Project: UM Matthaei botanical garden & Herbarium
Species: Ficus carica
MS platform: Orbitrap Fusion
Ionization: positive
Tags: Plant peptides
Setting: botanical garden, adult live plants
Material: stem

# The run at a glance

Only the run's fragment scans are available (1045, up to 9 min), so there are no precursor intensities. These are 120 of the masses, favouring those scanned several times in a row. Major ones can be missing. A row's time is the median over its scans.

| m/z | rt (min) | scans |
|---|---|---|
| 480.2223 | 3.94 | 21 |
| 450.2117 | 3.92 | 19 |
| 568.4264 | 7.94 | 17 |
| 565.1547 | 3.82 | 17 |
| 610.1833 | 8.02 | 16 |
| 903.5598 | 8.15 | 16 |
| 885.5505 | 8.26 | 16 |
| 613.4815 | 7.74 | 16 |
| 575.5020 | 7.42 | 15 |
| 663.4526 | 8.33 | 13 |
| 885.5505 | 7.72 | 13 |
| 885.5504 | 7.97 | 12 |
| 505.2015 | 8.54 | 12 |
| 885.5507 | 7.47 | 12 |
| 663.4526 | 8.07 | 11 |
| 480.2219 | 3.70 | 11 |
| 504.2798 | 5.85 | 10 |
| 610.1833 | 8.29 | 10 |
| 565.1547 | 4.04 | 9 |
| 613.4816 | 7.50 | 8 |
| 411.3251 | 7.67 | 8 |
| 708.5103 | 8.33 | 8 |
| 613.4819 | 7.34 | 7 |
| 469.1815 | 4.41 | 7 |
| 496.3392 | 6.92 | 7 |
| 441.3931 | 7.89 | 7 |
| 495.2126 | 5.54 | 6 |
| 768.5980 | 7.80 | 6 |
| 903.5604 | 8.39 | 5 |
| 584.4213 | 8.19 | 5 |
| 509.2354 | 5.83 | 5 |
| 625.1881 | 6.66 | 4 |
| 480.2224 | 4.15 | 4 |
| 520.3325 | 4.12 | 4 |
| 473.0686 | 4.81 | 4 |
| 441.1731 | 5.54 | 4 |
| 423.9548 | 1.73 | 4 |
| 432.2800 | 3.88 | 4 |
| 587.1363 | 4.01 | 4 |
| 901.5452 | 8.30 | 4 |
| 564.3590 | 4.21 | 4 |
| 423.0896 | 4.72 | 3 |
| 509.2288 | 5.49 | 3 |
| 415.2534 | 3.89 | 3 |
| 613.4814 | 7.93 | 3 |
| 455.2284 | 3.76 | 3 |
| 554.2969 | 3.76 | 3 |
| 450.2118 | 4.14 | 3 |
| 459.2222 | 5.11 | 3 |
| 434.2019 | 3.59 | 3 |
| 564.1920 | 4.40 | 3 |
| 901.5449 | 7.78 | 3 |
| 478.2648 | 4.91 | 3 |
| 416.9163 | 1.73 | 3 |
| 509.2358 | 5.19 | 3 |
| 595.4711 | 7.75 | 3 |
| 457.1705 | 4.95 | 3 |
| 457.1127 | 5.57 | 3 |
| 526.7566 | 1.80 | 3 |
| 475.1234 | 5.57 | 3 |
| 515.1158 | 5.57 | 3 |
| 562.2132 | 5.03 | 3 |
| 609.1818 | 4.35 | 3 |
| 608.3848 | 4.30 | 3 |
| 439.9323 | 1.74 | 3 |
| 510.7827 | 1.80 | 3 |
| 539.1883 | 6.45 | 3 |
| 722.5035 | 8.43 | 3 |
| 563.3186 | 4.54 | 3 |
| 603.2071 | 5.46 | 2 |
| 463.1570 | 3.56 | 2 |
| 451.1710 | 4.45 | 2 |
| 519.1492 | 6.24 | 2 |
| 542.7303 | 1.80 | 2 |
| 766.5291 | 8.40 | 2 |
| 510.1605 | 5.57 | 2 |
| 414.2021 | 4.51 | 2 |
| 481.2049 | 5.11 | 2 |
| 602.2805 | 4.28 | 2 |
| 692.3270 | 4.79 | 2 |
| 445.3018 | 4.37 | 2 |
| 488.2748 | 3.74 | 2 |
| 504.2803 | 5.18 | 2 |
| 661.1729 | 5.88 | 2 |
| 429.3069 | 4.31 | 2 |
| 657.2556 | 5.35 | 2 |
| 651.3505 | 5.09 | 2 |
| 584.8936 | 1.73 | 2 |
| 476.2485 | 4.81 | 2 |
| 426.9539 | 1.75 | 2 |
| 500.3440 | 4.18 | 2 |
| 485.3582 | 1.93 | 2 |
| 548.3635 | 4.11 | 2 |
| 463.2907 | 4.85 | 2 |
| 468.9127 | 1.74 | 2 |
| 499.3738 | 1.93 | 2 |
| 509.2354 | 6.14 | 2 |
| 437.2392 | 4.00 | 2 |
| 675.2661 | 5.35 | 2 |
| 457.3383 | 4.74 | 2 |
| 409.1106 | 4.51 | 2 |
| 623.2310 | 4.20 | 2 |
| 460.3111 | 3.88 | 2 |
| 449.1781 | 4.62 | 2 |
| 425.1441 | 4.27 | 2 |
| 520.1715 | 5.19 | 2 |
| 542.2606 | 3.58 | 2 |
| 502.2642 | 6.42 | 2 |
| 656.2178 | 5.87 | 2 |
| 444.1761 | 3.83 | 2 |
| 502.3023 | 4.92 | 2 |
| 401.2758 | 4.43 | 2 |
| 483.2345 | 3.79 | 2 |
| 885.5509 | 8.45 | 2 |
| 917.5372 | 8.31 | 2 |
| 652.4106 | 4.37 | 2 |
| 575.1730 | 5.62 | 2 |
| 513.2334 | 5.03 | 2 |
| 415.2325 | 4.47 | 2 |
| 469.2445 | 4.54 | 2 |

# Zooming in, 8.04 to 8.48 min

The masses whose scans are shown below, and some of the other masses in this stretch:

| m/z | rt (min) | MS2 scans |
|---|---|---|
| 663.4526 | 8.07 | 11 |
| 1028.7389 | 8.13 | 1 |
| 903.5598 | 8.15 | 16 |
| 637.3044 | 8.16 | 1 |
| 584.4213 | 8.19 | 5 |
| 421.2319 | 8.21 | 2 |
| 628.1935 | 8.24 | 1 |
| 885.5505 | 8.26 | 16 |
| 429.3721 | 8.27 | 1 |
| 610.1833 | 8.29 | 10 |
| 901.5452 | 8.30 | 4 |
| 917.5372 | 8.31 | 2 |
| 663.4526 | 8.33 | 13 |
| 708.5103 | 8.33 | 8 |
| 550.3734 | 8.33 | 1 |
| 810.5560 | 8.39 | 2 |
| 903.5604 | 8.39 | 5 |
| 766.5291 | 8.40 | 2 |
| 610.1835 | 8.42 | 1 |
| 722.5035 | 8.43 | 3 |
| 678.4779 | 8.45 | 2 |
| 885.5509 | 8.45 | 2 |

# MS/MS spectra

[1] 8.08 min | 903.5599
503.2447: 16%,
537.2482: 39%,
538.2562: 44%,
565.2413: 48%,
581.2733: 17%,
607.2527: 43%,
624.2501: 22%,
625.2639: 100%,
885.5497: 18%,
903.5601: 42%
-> Tentatively C=Cc1c(C)c2cc3nc(c4c5nc(cc6[nH]c(cc1[nH]2)c(C)c6CC)C(C)=C5C(=O)OC4(O)C(=O)OC)C(CCC(=O)OCC=C(C)CCCC(C)CCCC(C)CCCC(C)C)C3C or a related isomer (C55H74N4O7, [M+H]+).
Peak formulas, by exact mass: 903.5601 = C55H75N4O7+ precursor; 885.5497 = C55H73N4O6+; 625.2639 = C35H37N4O7+; 607.2527 = C35H35N4O6+; 581.2733 = C34H37N4O5+; 538.2562 = C29H36N3O7+; 537.2482 = C32H33N4O4+

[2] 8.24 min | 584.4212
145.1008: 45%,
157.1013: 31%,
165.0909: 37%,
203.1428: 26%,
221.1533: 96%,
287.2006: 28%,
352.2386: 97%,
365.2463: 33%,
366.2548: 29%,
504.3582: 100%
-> Fragments with one fitting formula: 157.1013 C12H13+, 145.1008 C11H13+. Candidate ion formulas, none certain: C38H54N3O2+, score 0.20. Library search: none.

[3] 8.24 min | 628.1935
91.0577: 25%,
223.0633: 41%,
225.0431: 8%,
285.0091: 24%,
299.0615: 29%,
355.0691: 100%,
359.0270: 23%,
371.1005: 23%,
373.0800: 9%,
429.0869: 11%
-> Likely siloxane background ion.

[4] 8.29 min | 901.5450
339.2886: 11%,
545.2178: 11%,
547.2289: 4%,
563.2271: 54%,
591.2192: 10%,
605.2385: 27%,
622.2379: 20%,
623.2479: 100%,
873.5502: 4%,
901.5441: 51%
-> Ion formula probably C55H73N4O7+.
Candidates for C55H72N4O7 [M+H]+, with the chance of each: 0.50 C=CC1=C(C)C2=NC1=CC1=NC(=C(CC)C1=CO)C=c1[nH]c3c(c1C)C(=O)C(O)(C(=O)OC)C=3C1=NC(=C2)C(C)C1CCC(=O)OCC=C(C)CCCC(C)CCCC(C)CCCC(C)C; 0.50 none of these
Peak formulas, by exact mass: 901.5441 = C55H73N4O7+ precursor; 873.5502 = C54H73N4O6+; 623.2479 = C35H35N4O7+; 605.2385 = C35H33N4O6+; 563.2271 = C33H31N4O5+; 545.2178 = C33H29N4O4+; 339.2886 = C21H39O3+

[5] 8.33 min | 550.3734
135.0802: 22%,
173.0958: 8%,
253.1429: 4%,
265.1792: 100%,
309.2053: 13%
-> Tentatively CCCCOCCOCC(O)COc1ccc(C(C)(C)c2ccc(OCC(O)COCCCC)cc2)cc1 (C31H48O7, [M+NH4]+).
Candidates for C31H48O7 [M+NH4]+, with the chance of each: 0.65 CCCCOCCOCC(O)COc1ccc(C(C)(C)c2ccc(OCC(O)COCCCC)cc2)cc1; 0.03 CC(C)COCCOCC(O)COc1ccc(C(C)(C)c2ccc(OCC(O)COCC(C)C)cc2)cc1 (in silico); 0.32 none of these
Peak formulas, by exact mass: 309.2053 = C18H29O4+; 265.1792 = C16H25O3+; 253.1429 = C14H21O4+; 173.0958 = C12H13O+; 135.0802 = C9H11O+

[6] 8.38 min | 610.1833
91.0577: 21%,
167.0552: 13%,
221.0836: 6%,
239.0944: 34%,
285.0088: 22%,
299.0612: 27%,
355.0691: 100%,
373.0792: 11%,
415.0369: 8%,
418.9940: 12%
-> Likely siloxane background ion.

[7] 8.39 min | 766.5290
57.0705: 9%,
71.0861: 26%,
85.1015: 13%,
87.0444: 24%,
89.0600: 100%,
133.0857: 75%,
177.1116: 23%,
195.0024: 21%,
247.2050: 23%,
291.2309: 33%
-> Tentatively CCCCCCCCCc1ccc(OCCOCCOCCOCCOCCOCCOCCOCCOCCOCCOCCOCCO)cc1 or a related isomer (C39H72O13, [M+NH4]+).
Candidates for C39H72O13 [M+NH4]+, with the chance of each: 0.33 CCCCCCCCCc1ccc(OCCOCCOCCOCCOCCOCCOCCOCCOCCOCCOCCOCCO)cc1; 0.04 CCCCCCC(C)(C)c1ccc(OCCOCCOCCOCCOCCOCCOCCOCCOCCOCCOCCOCCO)cc1; 0.63 none of these
Peak formulas, by exact mass: 291.2309 = C19H31O2+; 247.2050 = C17H27O+; 177.1116 = C8H17O4+; 133.0857 = C6H13O3+; 89.0600 = C4H9O2+; 87.0444 = C4H7O2+; 85.1015 = C6H13+; 71.0861 = C5H11+; 57.0705 = C4H9+

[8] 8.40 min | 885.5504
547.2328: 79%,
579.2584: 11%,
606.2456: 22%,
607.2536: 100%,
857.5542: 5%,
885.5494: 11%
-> Tentatively Pheophytin-b, C=Cc1c(C)c2cc3nc(c4c5[nH]c(cc6nc(cc1[nH]2)C(C=O)=C6CC)c(C)c5C(=O)C4C(=O)OC)C(CCC(=O)OCC=C(C)CCCC(C)CCCC(C)CCCC(C)C)C3C or a related isomer (C55H72N4O6, [M+H]+).
Peak formulas, by exact mass: 885.5494 = C55H73N4O6+ precursor; 857.5542 = C54H73N4O5+; 607.2536 = C35H35N4O6+; 606.2456 = C35H34N4O6+•; 579.2584 = C34H35N4O5+; 547.2328 = C33H31N4O4+

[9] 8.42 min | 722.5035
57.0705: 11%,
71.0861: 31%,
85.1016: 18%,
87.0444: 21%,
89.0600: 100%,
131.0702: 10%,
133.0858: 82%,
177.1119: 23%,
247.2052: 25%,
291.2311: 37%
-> Tentatively CCCCCCCCCc1ccc(OCCOCCOCCOCCOCCOCCOCCOCCOCCOCCOCCO)cc1 or a related isomer (C37H68O12, [M+NH4]+).
Candidates for C37H68O12 [M+NH4]+, with the chance of each: 0.37 CCCCCCCCCc1ccc(OCCOCCOCCOCCOCCOCCOCCOCCOCCOCCOCCO)cc1; 0.11 CCCCCCC(C)(C)c1ccc(OCCOCCOCCOCCOCCOCCOCCOCCOCCOCCOCCO)cc1; 0.06 CCC(C)CCC(CC)c1ccc(OCCOCCOCCOCCOCCOCCOCCOCCOCCOCCOCCO)cc1; 0.46 none of these
Peak formulas, by exact mass: 291.2311 = C19H31O2+; 247.2052 = C17H27O+; 177.1119 = C8H17O4+; 133.0858 = C6H13O3+; 131.0702 = C6H11O3+; 89.0600 = C4H9O2+; 87.0444 = C4H7O2+; 85.1016 = C6H13+; 71.0861 = C5H11+; 57.0705 = C4H9+

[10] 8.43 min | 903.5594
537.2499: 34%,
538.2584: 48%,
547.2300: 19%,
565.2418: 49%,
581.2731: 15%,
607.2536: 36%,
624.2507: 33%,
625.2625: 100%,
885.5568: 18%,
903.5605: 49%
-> Ion formula probably C55H75N4O7+.
Peak formulas, by exact mass: 903.5605 = C55H75N4O7+ precursor; 607.2536 = C35H35N4O6+; 581.2731 = C34H37N4O5+; 565.2418 = C33H33N4O5+; 547.2300 = C30H33N3O7+•; 538.2584 = C34H36NO5+; 537.2499 = C32H33N4O4+

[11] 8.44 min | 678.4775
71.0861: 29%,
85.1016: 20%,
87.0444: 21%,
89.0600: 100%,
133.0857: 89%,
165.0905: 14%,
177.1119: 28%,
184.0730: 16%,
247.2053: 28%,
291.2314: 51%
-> Tentatively CCCCCCCCCc1ccc(OCCOCCOCCOCCOCCOCCOCCOCCOCCOCCO)cc1 or a related isomer (C35H64O11, [M+NH4]+).
Candidates for C35H64O11 [M+NH4]+, with the chance of each: 0.18 CCCCCCCCCc1ccc(OCCOCCOCCOCCOCCOCCOCCOCCOCCOCCO)cc1; 0.14 CCCCCCC(C)(C)c1ccc(OCCOCCOCCOCCOCCOCCOCCOCCOCCOCCO)cc1; 0.06 CC(C)CC(C)CC(C)c1ccc(OCCOCCOCCOCCOCCOCCOCCOCCOCCOCCO)cc1; 0.62 none of these
Peak formulas, by exact mass: 291.2314 = C19H31O2+; 247.2053 = C17H27O+; 177.1119 = C8H17O4+; 165.0905 = C10H13O2+; 133.0857 = C6H13O3+; 89.0600 = C4H9O2+; 87.0444 = C4H7O2+; 85.1016 = C6H13+; 71.0861 = C5H11+

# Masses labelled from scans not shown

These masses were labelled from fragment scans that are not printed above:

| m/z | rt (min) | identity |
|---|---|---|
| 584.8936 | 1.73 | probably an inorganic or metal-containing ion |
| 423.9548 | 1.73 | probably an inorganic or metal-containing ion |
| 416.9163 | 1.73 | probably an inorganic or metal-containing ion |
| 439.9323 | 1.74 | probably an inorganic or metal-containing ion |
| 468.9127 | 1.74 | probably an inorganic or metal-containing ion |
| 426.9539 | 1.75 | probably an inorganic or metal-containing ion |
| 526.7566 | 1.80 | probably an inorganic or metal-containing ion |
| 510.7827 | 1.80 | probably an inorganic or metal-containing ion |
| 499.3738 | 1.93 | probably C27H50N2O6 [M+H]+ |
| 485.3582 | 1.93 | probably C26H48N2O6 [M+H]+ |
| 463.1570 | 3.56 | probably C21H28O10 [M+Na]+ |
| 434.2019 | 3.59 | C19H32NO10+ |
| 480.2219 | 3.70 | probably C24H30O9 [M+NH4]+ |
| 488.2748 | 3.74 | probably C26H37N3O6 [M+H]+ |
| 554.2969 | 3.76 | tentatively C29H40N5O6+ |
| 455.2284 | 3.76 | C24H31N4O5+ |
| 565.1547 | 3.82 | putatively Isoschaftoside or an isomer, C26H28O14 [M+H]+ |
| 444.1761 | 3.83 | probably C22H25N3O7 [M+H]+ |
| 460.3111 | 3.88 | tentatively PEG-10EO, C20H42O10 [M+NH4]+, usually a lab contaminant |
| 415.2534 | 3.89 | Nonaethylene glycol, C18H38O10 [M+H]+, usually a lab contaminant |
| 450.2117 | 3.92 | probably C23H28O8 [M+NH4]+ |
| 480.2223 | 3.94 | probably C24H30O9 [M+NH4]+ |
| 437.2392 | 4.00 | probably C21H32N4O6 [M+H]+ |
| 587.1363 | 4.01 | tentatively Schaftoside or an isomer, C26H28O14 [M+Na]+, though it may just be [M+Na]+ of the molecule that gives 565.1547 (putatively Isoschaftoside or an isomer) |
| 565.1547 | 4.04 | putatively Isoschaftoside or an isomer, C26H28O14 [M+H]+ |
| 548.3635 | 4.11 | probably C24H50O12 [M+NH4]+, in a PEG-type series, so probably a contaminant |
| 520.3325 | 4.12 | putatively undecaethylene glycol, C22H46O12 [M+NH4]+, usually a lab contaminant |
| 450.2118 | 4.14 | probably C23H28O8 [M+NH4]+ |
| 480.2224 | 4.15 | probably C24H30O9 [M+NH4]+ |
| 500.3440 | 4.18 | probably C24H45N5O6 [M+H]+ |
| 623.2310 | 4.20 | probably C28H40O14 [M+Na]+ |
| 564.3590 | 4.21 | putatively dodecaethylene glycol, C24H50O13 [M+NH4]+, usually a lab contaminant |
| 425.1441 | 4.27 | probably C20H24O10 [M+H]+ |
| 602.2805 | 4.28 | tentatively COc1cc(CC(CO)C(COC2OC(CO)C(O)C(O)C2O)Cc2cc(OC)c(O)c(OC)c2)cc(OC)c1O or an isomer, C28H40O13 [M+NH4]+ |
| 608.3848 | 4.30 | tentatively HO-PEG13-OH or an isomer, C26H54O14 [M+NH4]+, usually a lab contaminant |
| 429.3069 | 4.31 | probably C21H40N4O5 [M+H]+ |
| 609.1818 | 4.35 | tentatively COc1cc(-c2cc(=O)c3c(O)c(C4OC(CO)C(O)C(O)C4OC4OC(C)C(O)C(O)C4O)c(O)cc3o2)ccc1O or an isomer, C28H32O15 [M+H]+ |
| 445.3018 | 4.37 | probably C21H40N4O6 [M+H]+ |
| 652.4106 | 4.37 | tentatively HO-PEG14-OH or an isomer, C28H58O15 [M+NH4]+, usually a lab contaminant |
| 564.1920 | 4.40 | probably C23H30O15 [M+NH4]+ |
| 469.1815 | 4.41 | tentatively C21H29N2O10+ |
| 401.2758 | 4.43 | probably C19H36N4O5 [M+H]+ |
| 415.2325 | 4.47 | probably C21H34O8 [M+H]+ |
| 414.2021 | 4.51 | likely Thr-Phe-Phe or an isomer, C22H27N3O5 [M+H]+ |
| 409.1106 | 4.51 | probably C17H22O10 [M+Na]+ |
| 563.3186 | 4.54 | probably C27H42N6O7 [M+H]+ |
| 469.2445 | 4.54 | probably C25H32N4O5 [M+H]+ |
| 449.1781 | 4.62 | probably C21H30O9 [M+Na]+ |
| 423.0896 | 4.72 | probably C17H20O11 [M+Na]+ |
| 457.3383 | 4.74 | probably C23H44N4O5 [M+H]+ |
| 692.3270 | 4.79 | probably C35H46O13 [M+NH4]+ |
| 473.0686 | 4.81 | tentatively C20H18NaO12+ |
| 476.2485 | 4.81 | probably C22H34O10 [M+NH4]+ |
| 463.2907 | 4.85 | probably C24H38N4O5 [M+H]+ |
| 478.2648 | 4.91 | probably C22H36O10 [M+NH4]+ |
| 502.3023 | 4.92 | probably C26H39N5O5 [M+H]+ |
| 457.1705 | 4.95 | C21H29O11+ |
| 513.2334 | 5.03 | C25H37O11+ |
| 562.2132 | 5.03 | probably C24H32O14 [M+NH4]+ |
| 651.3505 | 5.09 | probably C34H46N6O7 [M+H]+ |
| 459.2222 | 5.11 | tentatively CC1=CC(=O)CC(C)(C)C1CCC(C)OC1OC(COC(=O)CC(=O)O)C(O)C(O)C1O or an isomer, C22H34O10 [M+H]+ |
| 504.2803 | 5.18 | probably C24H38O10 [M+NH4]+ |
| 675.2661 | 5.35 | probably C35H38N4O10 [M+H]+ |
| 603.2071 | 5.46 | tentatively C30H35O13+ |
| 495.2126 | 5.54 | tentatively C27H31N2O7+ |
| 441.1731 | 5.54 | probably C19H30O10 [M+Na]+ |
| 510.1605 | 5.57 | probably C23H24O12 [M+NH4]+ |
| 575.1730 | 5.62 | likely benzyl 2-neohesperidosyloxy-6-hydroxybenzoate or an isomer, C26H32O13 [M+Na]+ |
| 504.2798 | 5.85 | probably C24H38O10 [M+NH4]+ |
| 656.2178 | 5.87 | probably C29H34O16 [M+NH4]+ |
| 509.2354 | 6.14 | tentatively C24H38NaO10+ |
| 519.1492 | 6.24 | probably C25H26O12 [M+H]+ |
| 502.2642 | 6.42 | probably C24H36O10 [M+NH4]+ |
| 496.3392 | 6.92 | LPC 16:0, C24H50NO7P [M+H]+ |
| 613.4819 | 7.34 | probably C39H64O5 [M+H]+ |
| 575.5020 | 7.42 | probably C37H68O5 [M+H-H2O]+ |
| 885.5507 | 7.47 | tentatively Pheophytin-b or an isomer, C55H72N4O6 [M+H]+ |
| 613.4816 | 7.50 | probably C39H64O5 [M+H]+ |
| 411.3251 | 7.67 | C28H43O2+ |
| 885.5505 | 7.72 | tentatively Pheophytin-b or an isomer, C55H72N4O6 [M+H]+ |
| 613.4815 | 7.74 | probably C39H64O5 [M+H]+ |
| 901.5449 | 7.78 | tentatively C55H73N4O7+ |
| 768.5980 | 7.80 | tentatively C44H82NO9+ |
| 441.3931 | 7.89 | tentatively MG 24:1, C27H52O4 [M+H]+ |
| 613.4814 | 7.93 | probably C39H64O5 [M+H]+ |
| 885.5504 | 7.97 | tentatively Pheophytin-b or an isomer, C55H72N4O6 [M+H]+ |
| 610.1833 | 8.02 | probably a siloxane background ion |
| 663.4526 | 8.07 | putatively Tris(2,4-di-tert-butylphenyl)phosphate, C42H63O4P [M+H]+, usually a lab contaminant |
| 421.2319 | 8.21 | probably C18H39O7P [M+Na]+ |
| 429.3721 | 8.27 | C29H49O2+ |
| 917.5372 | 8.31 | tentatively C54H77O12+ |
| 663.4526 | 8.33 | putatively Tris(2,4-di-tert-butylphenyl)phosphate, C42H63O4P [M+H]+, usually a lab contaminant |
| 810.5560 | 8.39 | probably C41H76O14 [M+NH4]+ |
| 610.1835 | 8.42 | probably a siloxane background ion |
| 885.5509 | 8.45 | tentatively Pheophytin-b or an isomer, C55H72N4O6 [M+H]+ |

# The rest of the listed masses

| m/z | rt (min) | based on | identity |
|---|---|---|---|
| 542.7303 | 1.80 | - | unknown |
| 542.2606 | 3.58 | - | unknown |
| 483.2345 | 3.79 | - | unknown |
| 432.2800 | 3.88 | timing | probably [M+NH4]+ of the molecule that gives 415.2534 (Nonaethylene glycol), usually a lab contaminant |
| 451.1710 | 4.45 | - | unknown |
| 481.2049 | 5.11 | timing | probably [M+Na]+ of the molecule that gives 459.2222 (C22H34O10) |
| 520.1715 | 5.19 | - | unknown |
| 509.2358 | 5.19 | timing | probably [M+Na]+ of the molecule that gives 504.2803 (C24H38O10) |
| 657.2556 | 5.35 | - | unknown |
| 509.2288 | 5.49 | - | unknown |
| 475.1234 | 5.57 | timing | probably [M+H-H2O]+ of the molecule that gives 510.1605 (C23H24O12) |
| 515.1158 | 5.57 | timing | probably [M+Na]+ of the molecule that gives 510.1605 (C23H24O12) |
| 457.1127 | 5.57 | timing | probably [M+H-2H2O]+ of the molecule that gives 510.1605 (C23H24O12) |
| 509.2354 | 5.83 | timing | probably [M+Na]+ of the molecule that gives 504.2798 (C24H38O10) |
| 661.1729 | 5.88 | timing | probably [M+Na]+ of the molecule that gives 656.2178 (C29H34O16) |
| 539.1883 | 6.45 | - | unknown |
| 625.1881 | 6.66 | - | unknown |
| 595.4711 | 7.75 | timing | probably [M+H-H2O]+ of the molecule that gives 613.4815 (C39H64O5) |
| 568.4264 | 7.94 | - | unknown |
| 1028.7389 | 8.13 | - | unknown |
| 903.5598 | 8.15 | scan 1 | tentatively C=Cc1c(C)c2cc3nc(c4c5nc(cc6[nH]c(cc1[nH]2)c(C)c6CC)C(C)=C5C(=O)OC4(O)C(=O)OC)C(CCC(=O)OCC=C(C)CCCC(C)CCCC(C)CCCC(C)C)C3C or an isomer, C55H74N4O7 [M+H]+ |
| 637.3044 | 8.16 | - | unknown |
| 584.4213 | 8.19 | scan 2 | unknown |
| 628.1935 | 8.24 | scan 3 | probably a siloxane background ion |
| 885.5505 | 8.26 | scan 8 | tentatively Pheophytin-b or an isomer, C55H72N4O6 [M+H]+ |
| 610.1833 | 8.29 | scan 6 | probably a siloxane background ion |
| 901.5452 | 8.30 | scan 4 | tentatively C55H73N4O7+ |
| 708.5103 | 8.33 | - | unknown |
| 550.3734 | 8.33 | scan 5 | tentatively CCCCOCCOCC(O)COc1ccc(C(C)(C)c2ccc(OCC(O)COCCCC)cc2)cc1, C31H48O7 [M+NH4]+, usually a lab contaminant |
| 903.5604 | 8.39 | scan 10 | tentatively C55H75N4O7+ |
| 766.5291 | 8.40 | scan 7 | tentatively CCCCCCCCCc1ccc(OCCOCCOCCOCCOCCOCCOCCOCCOCCOCCOCCOCCO)cc1 or an isomer, C39H72O13 [M+NH4]+, usually a lab contaminant |
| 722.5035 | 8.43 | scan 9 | tentatively CCCCCCCCCc1ccc(OCCOCCOCCOCCOCCOCCOCCOCCOCCOCCOCCO)cc1 or an isomer, C37H68O12 [M+NH4]+, usually a lab contaminant |
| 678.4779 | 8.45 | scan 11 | tentatively CCCCCCCCCc1ccc(OCCOCCOCCOCCOCCOCCOCCOCCOCCOCCO)cc1 or an isomer, C35H64O11 [M+NH4]+, usually a lab contaminant |
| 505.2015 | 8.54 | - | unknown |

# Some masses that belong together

- At 3.89 min, 2 masses probably come from one molecule, Nonaethylene glycol (C18H38O10), usually a lab contaminant: 415.2534 [M+H]+ and 432.2800 [M+NH4]+.
- At 5.11 min, 2 masses probably come from one molecule, tentatively CC1=CC(=O)CC(C)(C)C1CCC(C)OC1OC(COC(=O)CC(=O)O)C(O)C(O)C1O or an isomer (C22H34O10): 459.2222 [M+H]+ and 481.2049 [M+Na]+.
- At 5.18 min, 2 masses probably come from one molecule, C24H38O10: 504.2803 [M+NH4]+ and 509.2358 [M+Na]+.
- At 5.57 min, 4 masses probably come from one molecule, C23H24O12: 510.1605 [M+NH4]+, 515.1158 [M+Na]+, 475.1234 [M+H-H2O]+ and 457.1127 [M+H-2H2O]+.
- At 5.85 min, 2 masses probably come from one molecule, C24H38O10: 504.2798 [M+NH4]+ and 509.2354 [M+Na]+.
- At 5.87 min, 2 masses probably come from one molecule, C29H34O16: 656.2178 [M+NH4]+ and 661.1729 [M+Na]+.
- At 7.74 min, 2 masses probably come from one molecule, C39H64O5: 613.4815 [M+H]+ and 595.4711 [M+H-H2O]+.